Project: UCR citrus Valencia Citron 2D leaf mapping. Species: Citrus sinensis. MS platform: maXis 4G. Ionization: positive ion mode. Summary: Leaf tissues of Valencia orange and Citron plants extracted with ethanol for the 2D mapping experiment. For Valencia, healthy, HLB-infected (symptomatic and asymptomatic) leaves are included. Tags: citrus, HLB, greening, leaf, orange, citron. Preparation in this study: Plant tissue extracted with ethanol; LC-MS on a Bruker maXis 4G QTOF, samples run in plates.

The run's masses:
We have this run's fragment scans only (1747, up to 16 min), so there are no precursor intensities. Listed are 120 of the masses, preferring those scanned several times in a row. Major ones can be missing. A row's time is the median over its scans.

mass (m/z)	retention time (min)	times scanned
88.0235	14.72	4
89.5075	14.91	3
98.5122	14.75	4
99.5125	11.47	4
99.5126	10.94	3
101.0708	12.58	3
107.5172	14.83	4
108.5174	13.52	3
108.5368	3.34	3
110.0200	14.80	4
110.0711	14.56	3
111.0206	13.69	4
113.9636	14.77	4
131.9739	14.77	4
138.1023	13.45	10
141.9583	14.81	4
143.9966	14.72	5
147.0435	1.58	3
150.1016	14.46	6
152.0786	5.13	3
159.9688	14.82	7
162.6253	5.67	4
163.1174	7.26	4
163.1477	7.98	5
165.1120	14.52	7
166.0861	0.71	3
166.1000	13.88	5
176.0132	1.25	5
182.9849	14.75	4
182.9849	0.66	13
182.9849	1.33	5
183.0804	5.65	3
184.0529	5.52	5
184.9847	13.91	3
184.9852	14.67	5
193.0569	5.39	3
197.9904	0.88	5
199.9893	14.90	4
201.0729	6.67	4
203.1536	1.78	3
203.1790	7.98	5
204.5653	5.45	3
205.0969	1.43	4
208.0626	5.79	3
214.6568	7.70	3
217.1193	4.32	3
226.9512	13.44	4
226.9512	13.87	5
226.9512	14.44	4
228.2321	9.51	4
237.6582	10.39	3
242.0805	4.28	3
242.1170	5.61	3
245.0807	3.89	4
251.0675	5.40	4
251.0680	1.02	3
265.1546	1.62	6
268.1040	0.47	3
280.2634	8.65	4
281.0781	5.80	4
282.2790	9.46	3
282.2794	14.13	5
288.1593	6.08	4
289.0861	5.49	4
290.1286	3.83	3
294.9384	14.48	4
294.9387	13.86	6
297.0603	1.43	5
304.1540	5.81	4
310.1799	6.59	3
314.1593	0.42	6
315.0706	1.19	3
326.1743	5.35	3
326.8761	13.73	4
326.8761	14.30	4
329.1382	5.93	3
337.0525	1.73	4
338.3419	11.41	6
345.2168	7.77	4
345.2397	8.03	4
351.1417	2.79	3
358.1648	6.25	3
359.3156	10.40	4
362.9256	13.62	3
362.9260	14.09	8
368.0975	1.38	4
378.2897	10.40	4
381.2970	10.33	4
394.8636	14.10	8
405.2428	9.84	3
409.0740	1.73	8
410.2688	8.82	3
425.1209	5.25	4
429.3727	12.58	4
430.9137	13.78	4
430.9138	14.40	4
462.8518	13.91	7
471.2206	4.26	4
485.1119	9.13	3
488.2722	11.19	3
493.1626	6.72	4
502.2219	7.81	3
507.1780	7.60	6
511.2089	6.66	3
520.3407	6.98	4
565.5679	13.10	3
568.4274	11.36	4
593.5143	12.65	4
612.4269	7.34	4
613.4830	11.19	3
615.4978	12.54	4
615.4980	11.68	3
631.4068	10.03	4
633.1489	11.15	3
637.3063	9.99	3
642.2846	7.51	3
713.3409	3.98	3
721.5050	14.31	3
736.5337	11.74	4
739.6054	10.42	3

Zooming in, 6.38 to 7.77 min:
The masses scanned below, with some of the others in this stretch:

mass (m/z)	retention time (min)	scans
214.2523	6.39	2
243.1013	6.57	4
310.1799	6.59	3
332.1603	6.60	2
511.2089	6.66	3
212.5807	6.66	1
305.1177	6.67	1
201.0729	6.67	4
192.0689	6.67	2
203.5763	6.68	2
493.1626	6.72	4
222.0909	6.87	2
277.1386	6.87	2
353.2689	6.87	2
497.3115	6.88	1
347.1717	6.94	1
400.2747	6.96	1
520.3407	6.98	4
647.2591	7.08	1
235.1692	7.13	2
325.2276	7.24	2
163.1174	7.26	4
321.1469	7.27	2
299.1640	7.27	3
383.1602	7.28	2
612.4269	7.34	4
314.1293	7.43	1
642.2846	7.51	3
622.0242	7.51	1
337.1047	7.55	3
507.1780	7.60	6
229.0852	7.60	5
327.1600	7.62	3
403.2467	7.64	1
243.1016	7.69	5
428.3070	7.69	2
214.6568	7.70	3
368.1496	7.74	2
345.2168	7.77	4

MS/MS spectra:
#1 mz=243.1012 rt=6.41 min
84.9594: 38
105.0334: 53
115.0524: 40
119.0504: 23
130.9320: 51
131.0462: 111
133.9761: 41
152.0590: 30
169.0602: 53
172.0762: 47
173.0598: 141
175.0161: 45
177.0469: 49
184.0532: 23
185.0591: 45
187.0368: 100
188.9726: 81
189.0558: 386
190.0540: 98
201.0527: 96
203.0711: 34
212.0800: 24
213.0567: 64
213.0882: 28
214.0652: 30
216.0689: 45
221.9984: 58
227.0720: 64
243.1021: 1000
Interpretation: Ion C15H15O3+, likely [M+H]+ of C15H14O3; structure open.

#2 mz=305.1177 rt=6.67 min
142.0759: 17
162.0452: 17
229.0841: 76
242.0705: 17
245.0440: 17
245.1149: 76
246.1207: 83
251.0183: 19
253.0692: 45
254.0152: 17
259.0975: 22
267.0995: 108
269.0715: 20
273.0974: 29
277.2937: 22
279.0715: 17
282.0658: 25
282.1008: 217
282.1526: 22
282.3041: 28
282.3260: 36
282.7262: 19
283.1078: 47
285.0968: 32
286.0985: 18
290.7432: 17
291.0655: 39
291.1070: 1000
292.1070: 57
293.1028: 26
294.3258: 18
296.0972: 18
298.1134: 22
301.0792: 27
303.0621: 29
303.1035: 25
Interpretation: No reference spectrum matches. Formula candidates: C17H21O3S+ 0.08.

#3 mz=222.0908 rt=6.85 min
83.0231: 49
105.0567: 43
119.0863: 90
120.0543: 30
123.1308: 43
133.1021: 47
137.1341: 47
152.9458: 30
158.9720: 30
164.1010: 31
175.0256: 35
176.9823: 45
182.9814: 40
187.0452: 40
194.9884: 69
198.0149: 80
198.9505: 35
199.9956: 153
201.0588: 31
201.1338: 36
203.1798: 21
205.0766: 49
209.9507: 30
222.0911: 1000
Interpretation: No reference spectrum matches. No formula scored well. Small ions: 119.0863 C9H11+.

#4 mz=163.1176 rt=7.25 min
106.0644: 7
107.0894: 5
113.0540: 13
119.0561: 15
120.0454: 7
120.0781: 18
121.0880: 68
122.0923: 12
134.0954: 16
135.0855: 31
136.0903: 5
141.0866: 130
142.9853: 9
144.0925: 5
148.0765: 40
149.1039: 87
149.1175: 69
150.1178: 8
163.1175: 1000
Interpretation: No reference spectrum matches. No formula scored well. Mass differences fit C2H4 to 135.0855.

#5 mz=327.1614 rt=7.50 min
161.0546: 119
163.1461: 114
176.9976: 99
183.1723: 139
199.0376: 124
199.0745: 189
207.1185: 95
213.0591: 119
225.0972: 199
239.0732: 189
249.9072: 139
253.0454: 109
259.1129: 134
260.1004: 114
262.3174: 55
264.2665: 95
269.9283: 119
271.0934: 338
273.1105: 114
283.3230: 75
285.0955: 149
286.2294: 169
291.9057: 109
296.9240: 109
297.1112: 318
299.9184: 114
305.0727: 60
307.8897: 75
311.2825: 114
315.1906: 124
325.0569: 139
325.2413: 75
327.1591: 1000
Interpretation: Ion formula probably C20H23O4+. A better scan would help confirm this. Some main peaks are unassigned, so the spectrum may be mixed.

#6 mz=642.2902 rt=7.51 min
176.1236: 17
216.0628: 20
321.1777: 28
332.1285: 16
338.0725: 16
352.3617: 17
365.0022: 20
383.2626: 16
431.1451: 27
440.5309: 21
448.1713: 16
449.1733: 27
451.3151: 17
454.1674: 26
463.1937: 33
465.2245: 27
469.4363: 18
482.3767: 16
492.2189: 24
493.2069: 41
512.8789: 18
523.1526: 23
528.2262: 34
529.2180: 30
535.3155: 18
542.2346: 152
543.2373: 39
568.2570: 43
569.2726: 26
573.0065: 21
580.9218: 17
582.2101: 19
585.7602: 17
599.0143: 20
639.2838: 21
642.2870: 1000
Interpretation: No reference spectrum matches. Formula candidates: C34H44NO11+ 0.13.

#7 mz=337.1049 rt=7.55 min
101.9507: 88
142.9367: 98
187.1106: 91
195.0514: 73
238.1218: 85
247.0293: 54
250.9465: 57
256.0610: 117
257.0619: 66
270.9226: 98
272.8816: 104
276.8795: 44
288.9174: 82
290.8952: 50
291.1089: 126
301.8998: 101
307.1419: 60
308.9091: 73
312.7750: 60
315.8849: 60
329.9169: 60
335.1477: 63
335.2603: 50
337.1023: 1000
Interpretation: Ion formula probably C18H18NaO5+. This ion alone may not settle the call.

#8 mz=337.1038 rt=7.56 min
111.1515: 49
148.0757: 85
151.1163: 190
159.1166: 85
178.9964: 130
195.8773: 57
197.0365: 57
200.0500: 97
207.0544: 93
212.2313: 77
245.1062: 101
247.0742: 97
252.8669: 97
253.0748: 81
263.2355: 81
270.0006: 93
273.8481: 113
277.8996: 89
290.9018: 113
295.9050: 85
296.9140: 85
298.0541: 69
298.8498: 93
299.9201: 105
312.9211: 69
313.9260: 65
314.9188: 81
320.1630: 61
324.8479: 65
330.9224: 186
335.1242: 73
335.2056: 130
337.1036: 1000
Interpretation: Ion formula probably C18H18NaO5+. This ion alone may not settle the call.

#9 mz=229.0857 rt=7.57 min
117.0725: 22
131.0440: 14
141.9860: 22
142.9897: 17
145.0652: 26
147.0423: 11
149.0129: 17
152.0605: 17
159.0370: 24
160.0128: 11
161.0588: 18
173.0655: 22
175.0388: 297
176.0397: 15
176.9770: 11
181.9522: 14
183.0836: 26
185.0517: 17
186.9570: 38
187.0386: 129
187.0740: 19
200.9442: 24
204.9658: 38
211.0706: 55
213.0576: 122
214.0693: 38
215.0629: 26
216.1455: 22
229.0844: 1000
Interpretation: Ion C14H13O3+, likely [M+H]+ of C14H12O3; structure open. (p = 0.71).
Ranked candidates: Marmesin, CC(C)(O)C1Cc2cc3ccc(=O)oc3cc2O1 as [M+H-H2O]+ 0.07; Aegelinol, CC1(C)Oc2cc3oc(=O)ccc3cc2CC1O as [M+H-H2O]+ 0.06; angenomalin, C=C(C)C1Cc2c(ccc3ccc(=O)oc23)O1 as [M+H]+ 0.04; none of these 0.83
Assigned peaks: m/z 145.0652 C10H9O+ loss of C4H4O2; m/z 161.0588 C10H9O2+ loss of C4H4O; m/z 175.0388 C10H7O3+ loss of C4H6; m/z 187.0386 C11H7O3+ loss of C3H6; m/z 187.0740 C12H11O2+ loss of C2H2O; m/z 229.0844 C14H13O3+ (precursor)

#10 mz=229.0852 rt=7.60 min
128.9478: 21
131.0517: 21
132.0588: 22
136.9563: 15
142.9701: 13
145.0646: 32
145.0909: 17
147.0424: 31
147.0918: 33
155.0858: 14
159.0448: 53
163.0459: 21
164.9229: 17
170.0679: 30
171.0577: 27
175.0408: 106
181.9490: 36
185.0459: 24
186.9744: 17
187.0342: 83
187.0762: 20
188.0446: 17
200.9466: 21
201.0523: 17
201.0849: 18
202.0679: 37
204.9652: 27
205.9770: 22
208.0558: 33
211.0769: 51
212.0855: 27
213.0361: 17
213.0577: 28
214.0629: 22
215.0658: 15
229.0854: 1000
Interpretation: Composition C14H13O3+; not identified further.

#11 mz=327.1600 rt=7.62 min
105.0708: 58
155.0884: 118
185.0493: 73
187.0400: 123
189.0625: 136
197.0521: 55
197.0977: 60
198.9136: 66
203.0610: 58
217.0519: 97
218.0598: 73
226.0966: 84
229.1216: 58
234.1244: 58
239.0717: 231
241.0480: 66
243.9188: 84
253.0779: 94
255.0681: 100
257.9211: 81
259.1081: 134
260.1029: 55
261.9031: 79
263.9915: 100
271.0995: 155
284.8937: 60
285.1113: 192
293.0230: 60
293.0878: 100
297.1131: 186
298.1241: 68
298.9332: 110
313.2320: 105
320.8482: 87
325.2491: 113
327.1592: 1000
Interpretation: Ion formula probably C20H23O4+.

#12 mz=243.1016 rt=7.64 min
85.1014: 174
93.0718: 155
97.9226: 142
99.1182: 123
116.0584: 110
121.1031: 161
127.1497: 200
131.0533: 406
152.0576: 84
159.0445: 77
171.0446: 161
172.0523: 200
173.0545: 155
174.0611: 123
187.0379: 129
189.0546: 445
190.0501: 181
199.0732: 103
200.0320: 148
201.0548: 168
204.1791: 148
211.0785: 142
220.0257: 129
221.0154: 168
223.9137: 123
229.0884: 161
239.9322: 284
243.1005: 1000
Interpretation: Ion formula probably C15H15O3+.

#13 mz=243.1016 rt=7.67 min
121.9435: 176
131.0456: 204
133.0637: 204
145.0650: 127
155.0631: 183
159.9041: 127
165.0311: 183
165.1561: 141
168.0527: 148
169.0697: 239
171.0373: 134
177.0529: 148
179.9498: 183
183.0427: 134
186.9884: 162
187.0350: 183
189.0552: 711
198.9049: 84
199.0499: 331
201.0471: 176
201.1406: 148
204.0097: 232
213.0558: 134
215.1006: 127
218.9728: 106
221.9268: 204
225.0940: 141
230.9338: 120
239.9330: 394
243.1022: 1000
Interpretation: Ion formula probably C15H15O3+.

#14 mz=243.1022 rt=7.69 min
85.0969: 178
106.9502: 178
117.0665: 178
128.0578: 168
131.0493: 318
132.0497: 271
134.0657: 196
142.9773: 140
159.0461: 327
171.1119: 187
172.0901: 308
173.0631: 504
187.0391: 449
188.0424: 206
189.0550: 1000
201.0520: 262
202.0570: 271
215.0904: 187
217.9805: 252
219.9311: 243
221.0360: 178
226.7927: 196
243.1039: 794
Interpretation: Composition C15H15O3+; not identified further.

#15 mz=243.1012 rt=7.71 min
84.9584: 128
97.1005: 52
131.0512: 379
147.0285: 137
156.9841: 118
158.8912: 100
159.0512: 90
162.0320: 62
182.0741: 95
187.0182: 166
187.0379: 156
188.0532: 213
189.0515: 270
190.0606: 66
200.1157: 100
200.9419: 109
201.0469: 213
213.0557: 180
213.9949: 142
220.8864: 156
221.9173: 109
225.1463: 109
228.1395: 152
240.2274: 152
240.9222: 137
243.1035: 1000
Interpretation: Composition C15H15O3+; not identified further. A better scan would help confirm this.

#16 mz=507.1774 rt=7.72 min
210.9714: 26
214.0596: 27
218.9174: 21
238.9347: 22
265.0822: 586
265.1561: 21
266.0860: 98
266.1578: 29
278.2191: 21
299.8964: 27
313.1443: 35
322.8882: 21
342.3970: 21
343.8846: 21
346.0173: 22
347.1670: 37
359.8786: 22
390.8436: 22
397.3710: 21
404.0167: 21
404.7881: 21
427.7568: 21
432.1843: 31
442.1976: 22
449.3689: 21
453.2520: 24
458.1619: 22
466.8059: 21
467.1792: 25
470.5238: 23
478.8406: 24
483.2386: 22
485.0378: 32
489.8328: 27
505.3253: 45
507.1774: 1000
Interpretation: Ion formula probably C30H28NaO6+. A better scan would help confirm this. (p = 0.84).
Assigned peaks: m/z 265.0822 C15H14NaO3+; m/z 313.1443 C19H21O4+; m/z 347.1670 C23H23O3+; m/z 507.1774 C30H28NaO6+ (precursor)

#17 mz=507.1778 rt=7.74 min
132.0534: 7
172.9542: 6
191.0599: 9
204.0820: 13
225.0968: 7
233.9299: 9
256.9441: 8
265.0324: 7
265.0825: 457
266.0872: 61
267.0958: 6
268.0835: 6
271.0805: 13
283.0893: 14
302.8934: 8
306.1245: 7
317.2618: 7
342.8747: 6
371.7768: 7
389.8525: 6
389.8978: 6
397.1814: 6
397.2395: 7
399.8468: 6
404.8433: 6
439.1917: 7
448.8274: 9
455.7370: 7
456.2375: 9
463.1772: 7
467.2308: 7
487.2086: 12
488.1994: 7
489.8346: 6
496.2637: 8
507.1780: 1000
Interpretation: Ion formula probably C30H28NaO6+. A better scan would help confirm this. (p = 0.84).
Assigned peaks: m/z 265.0825 C15H14NaO3+; m/z 507.1780 C30H28NaO6+ (precursor)

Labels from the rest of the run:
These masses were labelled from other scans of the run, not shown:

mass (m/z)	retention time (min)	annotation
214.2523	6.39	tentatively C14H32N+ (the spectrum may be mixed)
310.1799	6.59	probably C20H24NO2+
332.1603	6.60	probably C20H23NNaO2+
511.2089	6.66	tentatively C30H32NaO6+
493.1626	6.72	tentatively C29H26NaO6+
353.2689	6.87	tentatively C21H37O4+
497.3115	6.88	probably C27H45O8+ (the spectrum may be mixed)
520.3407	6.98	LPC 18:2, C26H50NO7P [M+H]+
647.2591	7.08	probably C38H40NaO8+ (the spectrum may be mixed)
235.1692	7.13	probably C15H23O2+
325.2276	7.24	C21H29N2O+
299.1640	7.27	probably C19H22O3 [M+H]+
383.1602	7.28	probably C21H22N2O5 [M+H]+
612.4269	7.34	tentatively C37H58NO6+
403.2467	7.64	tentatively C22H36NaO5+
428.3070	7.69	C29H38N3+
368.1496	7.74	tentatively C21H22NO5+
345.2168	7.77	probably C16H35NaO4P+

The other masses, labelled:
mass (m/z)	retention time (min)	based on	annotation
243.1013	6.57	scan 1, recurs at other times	probably C15H14O3 [M+H]+ (perhaps background, or a peak's tail)
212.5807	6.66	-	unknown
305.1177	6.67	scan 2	unknown
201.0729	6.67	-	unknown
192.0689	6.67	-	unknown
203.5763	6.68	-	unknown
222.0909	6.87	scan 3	unknown
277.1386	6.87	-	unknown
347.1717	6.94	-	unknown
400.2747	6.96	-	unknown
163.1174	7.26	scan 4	unknown
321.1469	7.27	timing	probably [M+Na]+ of the molecule that gives 299.1640 (C19H22O3)
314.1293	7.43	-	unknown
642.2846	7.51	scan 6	unknown
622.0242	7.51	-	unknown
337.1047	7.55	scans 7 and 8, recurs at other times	tentatively C18H18NaO5+ (perhaps background, or a peak's tail)
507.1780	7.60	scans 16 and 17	tentatively C30H28NaO6+
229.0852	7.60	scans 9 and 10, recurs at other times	probably C14H12O3 [M+H]+ (perhaps background, or a peak's tail)
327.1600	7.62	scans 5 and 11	tentatively C20H23O4+ (the spectrum may be mixed)
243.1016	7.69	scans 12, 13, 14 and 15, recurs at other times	tentatively C15H15O3+ (perhaps background, or a peak's tail)
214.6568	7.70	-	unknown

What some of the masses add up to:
- At 7.27 min, 2 masses probably come from one molecule, C19H22O3: 299.1640 [M+H]+ and 321.1469 [M+Na]+.